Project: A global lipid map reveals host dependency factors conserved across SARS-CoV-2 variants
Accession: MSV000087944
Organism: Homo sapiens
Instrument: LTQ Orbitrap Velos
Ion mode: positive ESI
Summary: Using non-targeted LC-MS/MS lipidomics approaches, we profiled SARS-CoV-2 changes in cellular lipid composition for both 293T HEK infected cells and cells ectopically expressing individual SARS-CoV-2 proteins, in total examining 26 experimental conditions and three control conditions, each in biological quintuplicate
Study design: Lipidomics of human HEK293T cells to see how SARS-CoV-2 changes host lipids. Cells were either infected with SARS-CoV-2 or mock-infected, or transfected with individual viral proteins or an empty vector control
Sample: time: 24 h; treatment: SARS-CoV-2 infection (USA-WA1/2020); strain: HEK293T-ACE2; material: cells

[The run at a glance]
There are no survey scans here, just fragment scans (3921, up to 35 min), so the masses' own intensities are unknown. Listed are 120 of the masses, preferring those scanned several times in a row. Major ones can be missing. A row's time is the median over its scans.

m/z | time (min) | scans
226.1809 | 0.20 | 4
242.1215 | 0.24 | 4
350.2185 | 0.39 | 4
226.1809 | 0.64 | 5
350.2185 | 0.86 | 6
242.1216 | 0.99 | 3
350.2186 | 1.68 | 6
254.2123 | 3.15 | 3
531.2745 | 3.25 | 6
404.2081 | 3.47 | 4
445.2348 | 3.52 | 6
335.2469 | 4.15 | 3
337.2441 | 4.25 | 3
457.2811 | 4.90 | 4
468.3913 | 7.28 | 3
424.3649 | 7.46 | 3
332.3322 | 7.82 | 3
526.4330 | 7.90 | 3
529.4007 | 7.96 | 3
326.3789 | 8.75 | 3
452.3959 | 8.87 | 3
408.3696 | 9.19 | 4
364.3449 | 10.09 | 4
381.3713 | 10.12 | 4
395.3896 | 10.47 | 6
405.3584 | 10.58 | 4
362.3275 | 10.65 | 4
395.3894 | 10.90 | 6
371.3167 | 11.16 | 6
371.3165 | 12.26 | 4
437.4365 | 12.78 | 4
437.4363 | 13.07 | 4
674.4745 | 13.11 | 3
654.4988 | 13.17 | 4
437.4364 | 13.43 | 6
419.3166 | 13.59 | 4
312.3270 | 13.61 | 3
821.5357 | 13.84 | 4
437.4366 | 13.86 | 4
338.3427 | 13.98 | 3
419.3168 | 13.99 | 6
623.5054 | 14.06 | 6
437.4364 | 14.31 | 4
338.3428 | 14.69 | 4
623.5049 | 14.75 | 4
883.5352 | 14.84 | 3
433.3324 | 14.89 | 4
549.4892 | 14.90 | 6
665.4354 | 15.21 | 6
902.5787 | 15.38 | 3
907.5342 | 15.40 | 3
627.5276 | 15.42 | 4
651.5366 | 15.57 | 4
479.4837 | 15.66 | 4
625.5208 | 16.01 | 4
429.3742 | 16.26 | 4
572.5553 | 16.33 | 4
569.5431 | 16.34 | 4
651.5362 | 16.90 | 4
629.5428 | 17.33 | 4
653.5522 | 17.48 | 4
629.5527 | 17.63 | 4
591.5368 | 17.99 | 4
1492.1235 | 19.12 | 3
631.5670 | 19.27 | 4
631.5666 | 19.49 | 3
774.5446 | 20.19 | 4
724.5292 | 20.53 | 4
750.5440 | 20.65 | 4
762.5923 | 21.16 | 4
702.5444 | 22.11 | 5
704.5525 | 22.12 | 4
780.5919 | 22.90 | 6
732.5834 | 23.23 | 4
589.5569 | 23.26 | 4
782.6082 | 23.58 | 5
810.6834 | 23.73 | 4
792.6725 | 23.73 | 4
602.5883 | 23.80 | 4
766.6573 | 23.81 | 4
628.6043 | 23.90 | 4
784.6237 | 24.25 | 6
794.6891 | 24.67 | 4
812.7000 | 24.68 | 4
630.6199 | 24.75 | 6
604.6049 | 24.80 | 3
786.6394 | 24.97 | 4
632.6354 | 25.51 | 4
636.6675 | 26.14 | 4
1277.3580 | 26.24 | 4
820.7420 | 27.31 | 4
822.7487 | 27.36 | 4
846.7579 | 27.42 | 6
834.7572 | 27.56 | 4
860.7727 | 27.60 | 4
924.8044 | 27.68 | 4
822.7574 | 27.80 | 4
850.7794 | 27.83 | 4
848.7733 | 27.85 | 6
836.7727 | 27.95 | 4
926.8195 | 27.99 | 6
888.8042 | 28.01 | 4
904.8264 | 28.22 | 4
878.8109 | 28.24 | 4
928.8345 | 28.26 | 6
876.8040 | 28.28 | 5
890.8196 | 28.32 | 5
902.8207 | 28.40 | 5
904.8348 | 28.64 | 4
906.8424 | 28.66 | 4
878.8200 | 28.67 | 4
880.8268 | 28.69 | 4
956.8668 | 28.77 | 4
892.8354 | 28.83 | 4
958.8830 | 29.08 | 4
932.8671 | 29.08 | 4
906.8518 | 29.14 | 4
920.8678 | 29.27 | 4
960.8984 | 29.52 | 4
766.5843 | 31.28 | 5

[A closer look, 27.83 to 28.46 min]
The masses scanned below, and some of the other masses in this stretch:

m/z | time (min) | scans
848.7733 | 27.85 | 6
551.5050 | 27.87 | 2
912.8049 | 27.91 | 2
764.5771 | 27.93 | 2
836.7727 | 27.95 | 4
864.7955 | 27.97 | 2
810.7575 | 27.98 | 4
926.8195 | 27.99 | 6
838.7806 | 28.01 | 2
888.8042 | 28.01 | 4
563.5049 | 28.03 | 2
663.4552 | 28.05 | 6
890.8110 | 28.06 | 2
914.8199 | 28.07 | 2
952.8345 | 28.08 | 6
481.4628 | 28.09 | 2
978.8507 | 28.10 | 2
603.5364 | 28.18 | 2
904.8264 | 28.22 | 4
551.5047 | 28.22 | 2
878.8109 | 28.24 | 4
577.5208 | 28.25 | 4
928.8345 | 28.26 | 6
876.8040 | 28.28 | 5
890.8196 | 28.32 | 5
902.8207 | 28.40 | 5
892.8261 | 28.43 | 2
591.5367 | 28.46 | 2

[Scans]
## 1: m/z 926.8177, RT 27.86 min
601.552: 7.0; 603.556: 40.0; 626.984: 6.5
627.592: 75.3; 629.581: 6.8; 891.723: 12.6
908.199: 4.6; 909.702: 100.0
Ion formula probably C59H108NO6+.
Peak formulas, by exact mass:
- 627.592 C39H79O5+
- 603.556 C36H75O6+

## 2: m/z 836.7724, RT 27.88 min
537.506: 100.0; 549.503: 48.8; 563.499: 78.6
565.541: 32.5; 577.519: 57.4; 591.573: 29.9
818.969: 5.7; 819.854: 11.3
The ion is C52H102NO6+. This scan alone may not settle the call.

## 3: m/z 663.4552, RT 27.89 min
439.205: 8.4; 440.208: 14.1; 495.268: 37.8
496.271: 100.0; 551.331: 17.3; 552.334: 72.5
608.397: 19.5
The ion is C42H64O4P+.

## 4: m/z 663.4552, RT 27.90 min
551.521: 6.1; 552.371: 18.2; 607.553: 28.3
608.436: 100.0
[M+H]+ of C42H63O4P, probably Tris(2,4-di-tert-butylphenyl)phosphate, CC(C)(C)c1ccc(OP(=O)(Oc2ccc(C(C)(C)C)cc2C(C)(C)C)Oc2ccc(C(C)(C)C)cc2C(C)(C)C)c(C(C)(C)C)c1. Likely class: Organic phosphoric acids and derivatives. This scan alone may not settle the call.
Ranked candidates for C42H63O4P [M+H]+:
- Tris(2,4-di-tert-butylphenyl)phosphate, CC(C)(C)c1ccc(OP(=O)(Oc2ccc(C(C)(C)C)cc2C(C)(C)C)Oc2ccc(C(C)(C)C)cc2C(C)(C)C)c(C(C)(C)C)c1 0.78
- not listed 0.22
Peak formulas, by exact mass:
- 608.436 C39H61O3P+•

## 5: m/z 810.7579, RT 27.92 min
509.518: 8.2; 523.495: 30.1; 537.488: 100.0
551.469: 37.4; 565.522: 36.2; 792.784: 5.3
Likely formula C50H96O6 ([M+NH4]+, ion C50H100NO6+). Likely class: Glycerolipids.
Peak formulas, by exact mass:
- 565.522 C36H69O4+
- 537.488 C34H65O4+

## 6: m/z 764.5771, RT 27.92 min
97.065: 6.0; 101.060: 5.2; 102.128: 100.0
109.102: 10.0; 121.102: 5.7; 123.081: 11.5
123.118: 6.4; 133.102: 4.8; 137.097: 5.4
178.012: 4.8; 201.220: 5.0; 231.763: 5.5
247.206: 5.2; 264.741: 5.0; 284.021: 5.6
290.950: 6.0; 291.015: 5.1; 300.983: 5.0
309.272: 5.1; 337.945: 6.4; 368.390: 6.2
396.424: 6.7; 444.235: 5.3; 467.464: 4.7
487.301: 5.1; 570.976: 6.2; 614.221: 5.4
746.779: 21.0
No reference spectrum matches. Formula: undetermined. By mass alone: 137.097 C9H13O+, 123.118 C9H15+, 123.081 C8H11O+, 121.102 C9H13+, 109.102 C8H13+, 102.128 C6H16N+, 101.060 C5H9O2+, 97.065 C6H9O+.

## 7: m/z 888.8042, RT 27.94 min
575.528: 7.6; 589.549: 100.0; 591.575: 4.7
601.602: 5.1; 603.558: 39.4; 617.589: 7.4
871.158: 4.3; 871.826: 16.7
Ion formula probably C56H106NO6+.

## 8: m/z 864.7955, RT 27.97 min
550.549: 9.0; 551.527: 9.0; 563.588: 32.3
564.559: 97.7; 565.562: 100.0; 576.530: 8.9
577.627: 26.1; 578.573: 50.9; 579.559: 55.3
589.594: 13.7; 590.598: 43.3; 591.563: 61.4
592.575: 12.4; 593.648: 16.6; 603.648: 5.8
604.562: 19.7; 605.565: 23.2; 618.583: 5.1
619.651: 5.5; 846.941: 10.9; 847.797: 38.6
Ion formula probably C54H104NO6+. What was isolated is the M+2 isotope of that ion.

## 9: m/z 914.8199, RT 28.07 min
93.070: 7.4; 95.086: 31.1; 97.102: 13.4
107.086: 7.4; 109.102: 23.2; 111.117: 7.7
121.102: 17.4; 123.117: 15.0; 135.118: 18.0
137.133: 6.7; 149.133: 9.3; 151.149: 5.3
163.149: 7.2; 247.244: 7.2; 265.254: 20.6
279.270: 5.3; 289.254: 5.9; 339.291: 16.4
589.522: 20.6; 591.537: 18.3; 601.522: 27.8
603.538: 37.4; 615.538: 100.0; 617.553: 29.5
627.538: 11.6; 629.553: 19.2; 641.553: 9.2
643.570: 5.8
triacylglycerol; TG 55:4; C58H104O6; [M+NH4]+. Sum composition; the individual chains are not resolved.
Peak formulas, by exact mass:
- 643.570 C42H75O4+
- 641.553 C42H73O4+
- 629.553 C41H73O4+
- 627.538 C41H71O4+
- 617.553 C40H73O4+
- 615.538 C40H71O4+
- 603.538 C39H71O4+
- 601.522 C39H69O4+
- 591.537 C38H71O4+
- 589.522 C38H69O4+
- 339.291 C21H39O3+
- 289.254 C20H33O+
- 279.270 C19H35O+
- 265.254 C18H33O+
- 247.244 C18H31+
- 163.149 C12H19+
- 151.149 C11H19+
- 149.133 C11H17+
- 137.133 C10H17+
- 135.118 C10H15+
- 123.117 C9H15+
- 121.102 C9H13+
- 111.117 C8H15+
- 109.102 C8H13+
- 107.086 C8H11+
- 97.102 C7H13+
- 95.086 C7H11+
- 93.070 C7H9+

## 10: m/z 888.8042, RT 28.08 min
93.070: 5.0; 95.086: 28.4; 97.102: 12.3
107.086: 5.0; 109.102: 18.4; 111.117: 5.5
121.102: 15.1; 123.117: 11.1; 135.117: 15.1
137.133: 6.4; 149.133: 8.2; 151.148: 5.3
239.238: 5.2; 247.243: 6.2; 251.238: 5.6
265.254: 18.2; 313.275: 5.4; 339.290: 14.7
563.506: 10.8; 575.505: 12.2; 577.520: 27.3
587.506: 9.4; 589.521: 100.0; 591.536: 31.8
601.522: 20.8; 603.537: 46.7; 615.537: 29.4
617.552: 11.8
Lipid: TG 53:3 (C56H102O6, [M+NH4]+). Sum composition; the individual chains are not resolved.
Peak formulas, by exact mass:
- 617.552 C40H73O4+
- 615.537 C40H71O4+
- 603.537 C39H71O4+
- 601.522 C39H69O4+
- 591.536 C38H71O4+
- 589.521 C38H69O4+
- 587.506 C38H67O4+
- 577.520 C37H69O4+
- 575.505 C37H67O4+
- 563.506 C36H67O4+
- 339.290 C21H39O3+
- 313.275 C19H37O3+
- 265.254 C18H33O+
- 251.238 C17H31O+
- 247.243 C18H31+
- 239.238 C16H31O+
- 151.148 C11H19+
- 149.133 C11H17+
- 137.133 C10H17+
- 135.117 C10H15+
- 123.117 C9H15+
- 121.102 C9H13+
- 111.117 C8H15+
- 109.102 C8H13+
- 107.086 C8H11+
- 97.102 C7H13+
- 95.086 C7H11+
- 93.070 C7H9+

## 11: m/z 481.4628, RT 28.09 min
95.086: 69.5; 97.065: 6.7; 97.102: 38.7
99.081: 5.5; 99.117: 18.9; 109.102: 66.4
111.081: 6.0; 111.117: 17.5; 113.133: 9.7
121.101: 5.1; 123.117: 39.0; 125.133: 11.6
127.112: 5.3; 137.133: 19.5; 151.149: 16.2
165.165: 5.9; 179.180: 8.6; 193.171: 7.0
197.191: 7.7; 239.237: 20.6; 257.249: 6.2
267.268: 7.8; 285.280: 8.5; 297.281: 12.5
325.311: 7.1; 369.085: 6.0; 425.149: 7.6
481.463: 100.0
C31H61O3+ fits the precursor's mass; [M+H]+ of C31H60O3. Structure not assigned.
Peak formulas, by exact mass:
- 481.463 C31H61O3+ precursor
- 325.311 C21H41O2+
- 297.281 C19H37O2+
- 285.280 C18H37O2+
- 267.268 C18H35O+
- 257.249 C16H33O2+
- 239.237 C16H31O+
- 197.191 C13H25O+
- 179.180 C13H23+
- 165.165 C12H21+
- 151.149 C11H19+
- 137.133 C10H17+
- 127.112 C8H15O+
- 125.133 C9H17+
- 123.117 C9H15+
- 121.101 C9H13+
- 113.133 C8H17+
- 111.117 C8H15+
- 111.081 C7H11O+
- 109.102 C8H13+
- 99.117 C7H15+
- 99.081 C6H11O+
- 97.102 C7H13+
- 97.065 C6H9O+
- 95.086 C7H11+

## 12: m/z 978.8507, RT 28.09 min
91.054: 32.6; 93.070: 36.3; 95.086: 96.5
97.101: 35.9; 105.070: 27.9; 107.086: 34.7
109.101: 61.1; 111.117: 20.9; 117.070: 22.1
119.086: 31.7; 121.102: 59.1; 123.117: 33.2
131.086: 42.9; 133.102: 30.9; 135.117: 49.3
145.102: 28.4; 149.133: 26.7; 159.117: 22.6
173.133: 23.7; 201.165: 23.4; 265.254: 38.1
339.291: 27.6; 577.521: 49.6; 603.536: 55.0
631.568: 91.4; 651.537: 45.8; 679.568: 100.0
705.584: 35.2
triacylglycerol; TG 60:7; C63H108O6; [M+NH4]+.
Peak formulas, by exact mass:
- 705.584 C47H77O4+
- 679.568 C45H75O4+
- 651.537 C43H71O4+
- 631.568 C41H75O4+
- 603.536 C39H71O4+
- 577.521 C37H69O4+
- 339.291 C21H39O3+
- 265.254 C18H33O+
- 201.165 C15H21+
- 173.133 C13H17+
- 159.117 C12H15+
- 149.133 C11H17+
- 145.102 C11H13+
- 135.117 C10H15+
- 133.102 C10H13+
- 131.086 C10H11+
- 123.117 C9H15+
- 121.102 C9H13+
- 119.086 C9H11+
- 117.070 C9H9+
- 111.117 C8H15+
- 109.101 C8H13+
- 107.086 C8H11+
- 105.070 C8H9+
- 97.101 C7H13+
- 95.086 C7H11+
- 93.070 C7H9+
- 91.054 C7H7+

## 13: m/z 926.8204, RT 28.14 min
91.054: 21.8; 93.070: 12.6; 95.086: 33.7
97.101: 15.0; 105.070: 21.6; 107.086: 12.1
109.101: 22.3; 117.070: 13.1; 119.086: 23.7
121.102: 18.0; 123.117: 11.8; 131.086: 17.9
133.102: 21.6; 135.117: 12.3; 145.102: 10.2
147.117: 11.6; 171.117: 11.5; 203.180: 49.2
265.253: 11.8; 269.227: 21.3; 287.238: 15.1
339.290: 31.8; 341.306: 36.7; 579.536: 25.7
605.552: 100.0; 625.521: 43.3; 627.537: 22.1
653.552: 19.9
Lipid: TG 56:5 (C59H104O6, [M+NH4]+).
Peak formulas, by exact mass:
- 653.552 C43H73O4+
- 627.537 C41H71O4+
- 625.521 C41H69O4+
- 605.552 C39H73O4+
- 579.536 C37H71O4+
- 341.306 C21H41O3+
- 339.290 C21H39O3+
- 287.238 C20H31O+
- 269.227 C20H29+
- 265.253 C18H33O+
- 203.180 C15H23+
- 171.117 C13H15+
- 147.117 C11H15+
- 145.102 C11H13+
- 135.117 C10H15+
- 133.102 C10H13+
- 131.086 C10H11+
- 123.117 C9H15+
- 121.102 C9H13+
- 119.086 C9H11+
- 117.070 C9H9+
- 109.101 C8H13+
- 107.086 C8H11+
- 105.070 C8H9+
- 97.101 C7H13+
- 95.086 C7H11+
- 93.070 C7H9+
- 91.054 C7H7+

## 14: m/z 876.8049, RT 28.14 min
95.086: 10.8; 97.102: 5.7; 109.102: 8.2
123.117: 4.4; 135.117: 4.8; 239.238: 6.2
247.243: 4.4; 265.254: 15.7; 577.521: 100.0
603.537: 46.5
Level 3: TG 52:2 | C55H102O6 | [M+NH4]+. Only the total of carbons and double bonds is known.
Peak formulas, by exact mass:
- 603.537 C39H71O4+
- 577.521 C37H69O4+
- 265.254 C18H33O+
- 247.243 C18H31+
- 239.238 C16H31O+
- 135.117 C10H15+
- 123.117 C9H15+
- 109.102 C8H13+
- 97.102 C7H13+
- 95.086 C7H11+

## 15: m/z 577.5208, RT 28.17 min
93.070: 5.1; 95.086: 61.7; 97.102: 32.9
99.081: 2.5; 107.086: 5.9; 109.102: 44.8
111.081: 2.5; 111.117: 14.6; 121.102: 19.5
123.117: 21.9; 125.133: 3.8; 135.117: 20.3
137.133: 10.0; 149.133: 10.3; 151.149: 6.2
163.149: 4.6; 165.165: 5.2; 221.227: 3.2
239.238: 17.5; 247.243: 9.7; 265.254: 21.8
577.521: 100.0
The ion is C37H69O4+. Likely class: Glycerolipids.
Peak formulas, by exact mass:
- 577.521 C37H69O4+ precursor
- 265.254 C18H33O+
- 247.243 C18H31+
- 239.238 C16H31O+
- 221.227 C16H29+
- 165.165 C12H21+
- 163.149 C12H19+
- 151.149 C11H19+
- 149.133 C11H17+
- 137.133 C10H17+
- 135.117 C10H15+
- 125.133 C9H17+
- 123.117 C9H15+
- 121.102 C9H13+
- 111.117 C8H15+
- 111.081 C7H11O+
- 109.102 C8H13+
- 107.086 C8H11+
- 99.081 C6H11O+
- 97.102 C7H13+
- 95.086 C7H11+
- 93.070 C7H9+

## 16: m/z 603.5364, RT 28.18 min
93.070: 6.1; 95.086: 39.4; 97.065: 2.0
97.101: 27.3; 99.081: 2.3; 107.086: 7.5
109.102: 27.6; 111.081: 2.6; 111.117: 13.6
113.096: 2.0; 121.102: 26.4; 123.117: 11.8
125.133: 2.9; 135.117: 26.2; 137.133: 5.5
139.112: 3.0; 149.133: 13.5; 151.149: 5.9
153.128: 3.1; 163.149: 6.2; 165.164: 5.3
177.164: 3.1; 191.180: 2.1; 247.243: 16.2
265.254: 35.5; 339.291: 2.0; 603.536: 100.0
The ion is C39H71O4+. Likely class: Glycerolipids.
Peak formulas, by exact mass:
- 603.536 C39H71O4+ precursor
- 339.291 C21H39O3+
- 265.254 C18H33O+
- 247.243 C18H31+
- 191.180 C14H23+
- 177.164 C13H21+
- 165.164 C12H21+
- 163.149 C12H19+
- 153.128 C10H17O+
- 151.149 C11H19+
- 149.133 C11H17+
- 139.112 C9H15O+
- 137.133 C10H17+
- 135.117 C10H15+
- 125.133 C9H17+
- 123.117 C9H15+
- 121.102 C9H13+
- 113.096 C7H13O+
- 111.117 C8H15+
- 111.081 C7H11O+
- 109.102 C8H13+
- 107.086 C8H11+
- 99.081 C6H11O+
- 97.101 C7H13+
- 97.065 C6H9O+
- 95.086 C7H11+
- 93.070 C7H9+

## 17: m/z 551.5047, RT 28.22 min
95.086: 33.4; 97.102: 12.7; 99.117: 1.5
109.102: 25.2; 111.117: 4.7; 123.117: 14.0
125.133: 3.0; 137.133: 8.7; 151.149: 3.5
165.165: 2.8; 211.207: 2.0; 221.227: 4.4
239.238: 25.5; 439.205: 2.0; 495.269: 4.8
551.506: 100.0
The ion is C35H67O4+. Likely class: Glycerolipids.
Peak formulas, by exact mass:
- 551.506 C35H67O4+ precursor
- 239.238 C16H31O+
- 221.227 C16H29+
- 211.207 C14H27O+
- 165.165 C12H21+
- 151.149 C11H19+
- 137.133 C10H17+
- 125.133 C9H17+
- 123.117 C9H15+
- 111.117 C8H15+
- 109.102 C8H13+
- 99.117 C7H15+
- 97.102 C7H13+
- 95.086 C7H11+

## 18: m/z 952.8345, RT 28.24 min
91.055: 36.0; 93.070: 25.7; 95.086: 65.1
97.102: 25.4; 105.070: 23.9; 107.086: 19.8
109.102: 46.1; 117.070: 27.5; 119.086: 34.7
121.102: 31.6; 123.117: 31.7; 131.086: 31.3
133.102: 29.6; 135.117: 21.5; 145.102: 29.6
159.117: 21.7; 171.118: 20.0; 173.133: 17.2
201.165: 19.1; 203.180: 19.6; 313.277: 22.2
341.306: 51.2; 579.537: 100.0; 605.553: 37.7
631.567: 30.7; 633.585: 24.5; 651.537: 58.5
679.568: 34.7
The ion is C61H110NO6+. Likely class: Glycerolipids.
Peak formulas, by exact mass:
- 679.568 C45H75O4+
- 651.537 C43H71O4+
- 633.585 C41H77O4+
- 631.567 C41H75O4+
- 605.553 C39H73O4+
- 579.537 C37H71O4+
- 341.306 C21H41O3+
- 313.277 C22H35N+•
- 203.180 C15H23+
- 201.165 C15H21+
- 173.133 C13H17+
- 171.118 C13H15+
- 159.117 C12H15+
- 145.102 C11H13+
- 135.117 C10H15+
- 133.102 C10H13+
- 131.086 C10H11+
- 123.117 C9H15+
- 121.102 C9H13+
- 119.086 C9H11+
- 117.070 C9H9+
- 109.102 C8H13+
- 107.086 C8H11+
- 105.070 C8H9+
- 97.102 C7H13+
- 95.086 C7H11+
- 93.070 C7H9+
- 91.055 C7H7+

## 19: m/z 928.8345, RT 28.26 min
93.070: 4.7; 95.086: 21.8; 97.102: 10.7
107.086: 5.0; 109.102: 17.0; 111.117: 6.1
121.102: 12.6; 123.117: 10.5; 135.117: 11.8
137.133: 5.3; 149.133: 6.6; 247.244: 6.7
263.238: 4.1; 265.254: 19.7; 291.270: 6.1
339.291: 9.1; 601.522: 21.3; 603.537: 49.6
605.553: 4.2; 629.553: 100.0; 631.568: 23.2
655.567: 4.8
Lipid: TG 56:4 (C59H106O6, [M+NH4]+).
Peak formulas, by exact mass:
- 655.567 C43H75O4+
- 631.568 C41H75O4+
- 629.553 C41H73O4+
- 605.553 C39H73O4+
- 603.537 C39H71O4+
- 601.522 C39H69O4+
- 339.291 C21H39O3+
- 291.270 C20H35O+
- 265.254 C18H33O+
- 263.238 C18H31O+
- 247.244 C18H31+
- 149.133 C11H17+
- 137.133 C10H17+
- 135.117 C10H15+
- 123.117 C9H15+
- 121.102 C9H13+
- 111.117 C8H15+
- 109.102 C8H13+
- 107.086 C8H11+
- 97.102 C7H13+
- 95.086 C7H11+
- 93.070 C7H9+

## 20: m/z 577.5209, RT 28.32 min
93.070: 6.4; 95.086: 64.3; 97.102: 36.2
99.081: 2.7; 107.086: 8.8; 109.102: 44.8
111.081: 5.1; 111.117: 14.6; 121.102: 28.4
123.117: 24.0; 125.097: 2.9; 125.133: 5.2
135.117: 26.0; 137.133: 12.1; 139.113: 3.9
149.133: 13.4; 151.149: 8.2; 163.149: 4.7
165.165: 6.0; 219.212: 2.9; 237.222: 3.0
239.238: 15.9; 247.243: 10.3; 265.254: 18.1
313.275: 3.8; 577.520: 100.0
The ion is C37H69O4+. Likely class: Glycerolipids.
Peak formulas, by exact mass:
- 577.520 C37H69O4+ precursor
- 313.275 C19H37O3+
- 265.254 C18H33O+
- 247.243 C18H31+
- 239.238 C16H31O+
- 237.222 C16H29O+
- 219.212 C16H27+
- 165.165 C12H21+
- 163.149 C12H19+
- 151.149 C11H19+
- 149.133 C11H17+
- 139.113 C9H15O+
- 137.133 C10H17+
- 135.117 C10H15+
- 125.133 C9H17+
- 125.097 C8H13O+
- 123.117 C9H15+
- 121.102 C9H13+
- 111.117 C8H15+
- 111.081 C7H11O+
- 109.102 C8H13+
- 107.086 C8H11+
- 99.081 C6H11O+
- 97.102 C7H13+
- 95.086 C7H11+
- 93.070 C7H9+

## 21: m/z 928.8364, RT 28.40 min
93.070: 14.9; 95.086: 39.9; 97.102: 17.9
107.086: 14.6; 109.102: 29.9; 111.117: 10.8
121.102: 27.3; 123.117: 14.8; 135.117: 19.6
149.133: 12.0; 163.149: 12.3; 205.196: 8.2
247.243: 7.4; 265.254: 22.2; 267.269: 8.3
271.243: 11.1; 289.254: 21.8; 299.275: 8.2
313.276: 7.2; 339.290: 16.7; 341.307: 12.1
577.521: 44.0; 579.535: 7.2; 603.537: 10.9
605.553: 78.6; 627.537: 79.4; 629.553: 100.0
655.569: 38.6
Lipid: TG 56:4 (C59H106O6, [M+NH4]+). Only the total of carbons and double bonds is known.
Peak formulas, by exact mass:
- 655.569 C43H75O4+
- 629.553 C41H73O4+
- 627.537 C41H71O4+
- 605.553 C39H73O4+
- 603.537 C39H71O4+
- 579.535 C37H71O4+
- 577.521 C37H69O4+
- 341.307 C21H41O3+
- 339.290 C21H39O3+
- 313.276 C19H37O3+
- 299.275 C22H35+
- 289.254 C20H33O+
- 271.243 C20H31+
- 267.269 C18H35O+
- 265.254 C18H33O+
- 247.243 C18H31+
- 205.196 C15H25+
- 163.149 C12H19+
- 149.133 C11H17+
- 135.117 C10H15+
- 123.117 C9H15+
- 121.102 C9H13+
- 111.117 C8H15+
- 109.102 C8H13+
- 107.086 C8H11+
- 97.102 C7H13+
- 95.086 C7H11+
- 93.070 C7H9+

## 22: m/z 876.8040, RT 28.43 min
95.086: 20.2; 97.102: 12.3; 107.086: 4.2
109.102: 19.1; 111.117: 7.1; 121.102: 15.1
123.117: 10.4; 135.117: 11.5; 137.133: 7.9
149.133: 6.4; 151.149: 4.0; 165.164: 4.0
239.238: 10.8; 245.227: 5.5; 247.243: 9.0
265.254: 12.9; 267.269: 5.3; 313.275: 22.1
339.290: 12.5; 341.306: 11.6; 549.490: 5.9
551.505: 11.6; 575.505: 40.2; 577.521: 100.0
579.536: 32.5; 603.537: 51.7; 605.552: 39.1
Level 3: TG 52:2 | C55H102O6 | [M+NH4]+.
Peak formulas, by exact mass:
- 605.552 C39H73O4+
- 603.537 C39H71O4+
- 579.536 C37H71O4+
- 577.521 C37H69O4+
- 575.505 C37H67O4+
- 551.505 C35H67O4+
- 549.490 C35H65O4+
- 341.306 C21H41O3+
- 339.290 C21H39O3+
- 313.275 C19H37O3+
- 267.269 C18H35O+
- 265.254 C18H33O+
- 247.243 C18H31+
- 245.227 C18H29+
- 239.238 C16H31O+
- 165.164 C12H21+
- 151.149 C11H19+
- 149.133 C11H17+
- 137.133 C10H17+
- 135.117 C10H15+
- 123.117 C9H15+
- 121.102 C9H13+
- 111.117 C8H15+
- 109.102 C8H13+
- 107.086 C8H11+
- 97.102 C7H13+
- 95.086 C7H11+

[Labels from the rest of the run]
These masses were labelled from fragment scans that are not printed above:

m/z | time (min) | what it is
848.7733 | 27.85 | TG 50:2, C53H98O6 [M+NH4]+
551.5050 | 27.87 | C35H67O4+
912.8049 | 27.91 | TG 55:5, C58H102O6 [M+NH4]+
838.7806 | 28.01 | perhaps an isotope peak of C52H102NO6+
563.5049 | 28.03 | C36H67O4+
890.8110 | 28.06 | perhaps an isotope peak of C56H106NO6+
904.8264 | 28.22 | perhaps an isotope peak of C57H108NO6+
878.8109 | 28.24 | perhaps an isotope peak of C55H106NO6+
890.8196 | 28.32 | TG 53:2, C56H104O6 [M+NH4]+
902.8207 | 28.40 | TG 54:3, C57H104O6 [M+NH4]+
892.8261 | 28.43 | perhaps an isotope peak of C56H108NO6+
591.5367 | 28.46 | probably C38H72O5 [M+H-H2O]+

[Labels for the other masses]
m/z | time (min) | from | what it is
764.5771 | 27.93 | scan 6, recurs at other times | unlabelled (perhaps background, or a peak's tail)
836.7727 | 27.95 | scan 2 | probably C52H102NO6+
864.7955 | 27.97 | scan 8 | perhaps an isotope peak of C54H104NO6+
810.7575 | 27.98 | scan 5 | probably C50H96O6 [M+NH4]+
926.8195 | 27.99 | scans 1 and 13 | TG 56:5, C59H104O6 [M+NH4]+
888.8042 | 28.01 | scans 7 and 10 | TG 53:3, C56H102O6 [M+NH4]+
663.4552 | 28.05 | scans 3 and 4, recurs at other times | likely Tris(2,4-di-tert-butylphenyl)phosphate, C42H63O4P [M+H]+, usually a lab contaminant (perhaps background, or a peak's tail)
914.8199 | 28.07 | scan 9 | TG 55:4, C58H104O6 [M+NH4]+
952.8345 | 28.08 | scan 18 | C61H110NO6+
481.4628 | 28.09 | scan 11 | probably C31H60O3 [M+H]+
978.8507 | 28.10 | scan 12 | TG 60:7, C63H108O6 [M+NH4]+
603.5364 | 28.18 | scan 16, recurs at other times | C39H71O4+ (perhaps background, or a peak's tail)
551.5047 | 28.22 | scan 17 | C35H67O4+
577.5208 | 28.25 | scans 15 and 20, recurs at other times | C37H69O4+ (perhaps background, or a peak's tail)
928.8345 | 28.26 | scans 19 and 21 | TG 56:4, C59H106O6 [M+NH4]+
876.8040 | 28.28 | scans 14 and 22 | TG 52:2, C55H102O6 [M+NH4]+